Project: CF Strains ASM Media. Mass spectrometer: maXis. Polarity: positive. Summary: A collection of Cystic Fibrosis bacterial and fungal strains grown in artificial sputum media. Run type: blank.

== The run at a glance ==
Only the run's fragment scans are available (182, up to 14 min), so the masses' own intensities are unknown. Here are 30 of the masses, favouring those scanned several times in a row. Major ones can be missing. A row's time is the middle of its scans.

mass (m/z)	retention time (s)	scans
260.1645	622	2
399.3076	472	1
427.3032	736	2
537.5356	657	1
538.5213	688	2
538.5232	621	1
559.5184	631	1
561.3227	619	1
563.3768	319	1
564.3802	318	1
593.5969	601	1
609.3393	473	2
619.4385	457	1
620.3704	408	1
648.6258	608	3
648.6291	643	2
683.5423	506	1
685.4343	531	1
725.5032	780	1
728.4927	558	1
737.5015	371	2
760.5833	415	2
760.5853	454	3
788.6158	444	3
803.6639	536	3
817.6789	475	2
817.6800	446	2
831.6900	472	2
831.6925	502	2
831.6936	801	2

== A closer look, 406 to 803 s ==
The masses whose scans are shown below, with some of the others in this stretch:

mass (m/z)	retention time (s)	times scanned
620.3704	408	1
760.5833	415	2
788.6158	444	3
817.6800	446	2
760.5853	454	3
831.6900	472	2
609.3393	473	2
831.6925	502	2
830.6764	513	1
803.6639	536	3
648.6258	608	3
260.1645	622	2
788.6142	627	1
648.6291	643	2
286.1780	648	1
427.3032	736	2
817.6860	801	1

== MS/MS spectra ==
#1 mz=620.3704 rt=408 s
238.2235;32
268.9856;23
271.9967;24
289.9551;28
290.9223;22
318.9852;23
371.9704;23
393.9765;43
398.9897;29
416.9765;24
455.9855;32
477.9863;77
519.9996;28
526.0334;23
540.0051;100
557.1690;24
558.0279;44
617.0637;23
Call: Best ion formula, uncertain: C31H50N5O8+. The call may need more than this one scan. Some main peaks are unassigned, so the spectrum may be mixed.

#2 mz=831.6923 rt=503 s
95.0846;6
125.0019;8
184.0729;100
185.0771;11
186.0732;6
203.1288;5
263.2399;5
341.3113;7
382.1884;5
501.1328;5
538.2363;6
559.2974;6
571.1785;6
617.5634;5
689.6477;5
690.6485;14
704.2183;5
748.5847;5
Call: Best ion formula, uncertain: C47H96N2O7P+. Estimated probability 0.74.
Peak assignments:
  690.6485 C41H89NO4P+
  617.5634 C37H78O4P+
  203.1288 C10H19O4+
  184.0729 C5H15NO4P+
  95.0846 C7H11+

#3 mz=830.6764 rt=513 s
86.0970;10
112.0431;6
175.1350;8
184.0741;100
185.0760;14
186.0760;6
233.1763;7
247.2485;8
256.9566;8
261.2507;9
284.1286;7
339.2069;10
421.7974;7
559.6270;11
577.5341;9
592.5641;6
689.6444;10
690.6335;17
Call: Best ion formula, uncertain: C47H94N2O7P+. What was isolated is the M+1 isotope of that ion. Estimated probability 0.52.

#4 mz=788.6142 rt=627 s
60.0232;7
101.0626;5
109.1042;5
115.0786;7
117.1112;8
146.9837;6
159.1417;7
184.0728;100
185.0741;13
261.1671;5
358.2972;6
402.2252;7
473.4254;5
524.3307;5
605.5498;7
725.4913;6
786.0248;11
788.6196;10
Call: Probably PC 36:1, C44H86NO8P, as [M+H]+. Estimated probability 0.74.
Peak assignments:
  788.6196 precursor
  605.5498 C39H73O4+
  524.3307 C25H51NO8P+
  358.2972 C20H40NO4+
  184.0728 C5H15NO4P+
  146.9837 C4H4O4P+

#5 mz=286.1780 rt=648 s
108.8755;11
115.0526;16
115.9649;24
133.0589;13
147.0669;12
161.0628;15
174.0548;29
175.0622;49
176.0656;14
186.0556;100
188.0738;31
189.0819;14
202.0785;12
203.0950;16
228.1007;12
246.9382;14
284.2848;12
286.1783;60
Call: The ion is C18H24NO2+. This scan alone may not settle the call.

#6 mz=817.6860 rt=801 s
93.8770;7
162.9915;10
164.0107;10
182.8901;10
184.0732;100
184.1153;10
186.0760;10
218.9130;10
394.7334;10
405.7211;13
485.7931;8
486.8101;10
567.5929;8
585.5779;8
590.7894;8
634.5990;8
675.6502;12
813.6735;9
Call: A weak lead: PC O-38:2, C46H90NO7P, [M+NH4]+. This scan alone may not settle the call. Estimated probability 0.70.
Peak assignments:
  675.6502 C40H88N2O3P+
  184.0732 C5H15NO4P+
  164.0107 C4H7NO4P+
  162.9915 C3H4N2O4P+

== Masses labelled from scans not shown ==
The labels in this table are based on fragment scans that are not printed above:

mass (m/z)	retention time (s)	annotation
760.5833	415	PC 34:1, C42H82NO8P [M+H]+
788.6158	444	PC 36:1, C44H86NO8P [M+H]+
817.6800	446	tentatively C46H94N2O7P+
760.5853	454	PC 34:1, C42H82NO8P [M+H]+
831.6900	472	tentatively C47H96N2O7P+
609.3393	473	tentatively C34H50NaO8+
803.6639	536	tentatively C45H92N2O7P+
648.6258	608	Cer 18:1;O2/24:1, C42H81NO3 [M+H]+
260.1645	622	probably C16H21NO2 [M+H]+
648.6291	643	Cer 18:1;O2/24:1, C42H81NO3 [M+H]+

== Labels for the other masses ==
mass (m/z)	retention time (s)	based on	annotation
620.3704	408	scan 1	tentatively C31H50N5O8+ (the spectrum may be mixed)
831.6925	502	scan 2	tentatively C47H96N2O7P+
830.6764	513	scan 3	perhaps an isotope peak of C47H94N2O7P+
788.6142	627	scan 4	likely PC 36:1, C44H86NO8P [M+H]+
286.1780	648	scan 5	probably C18H24NO2+
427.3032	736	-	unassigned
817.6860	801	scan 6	tentatively PC O-38:2, C46H90NO7P [M+NH4]+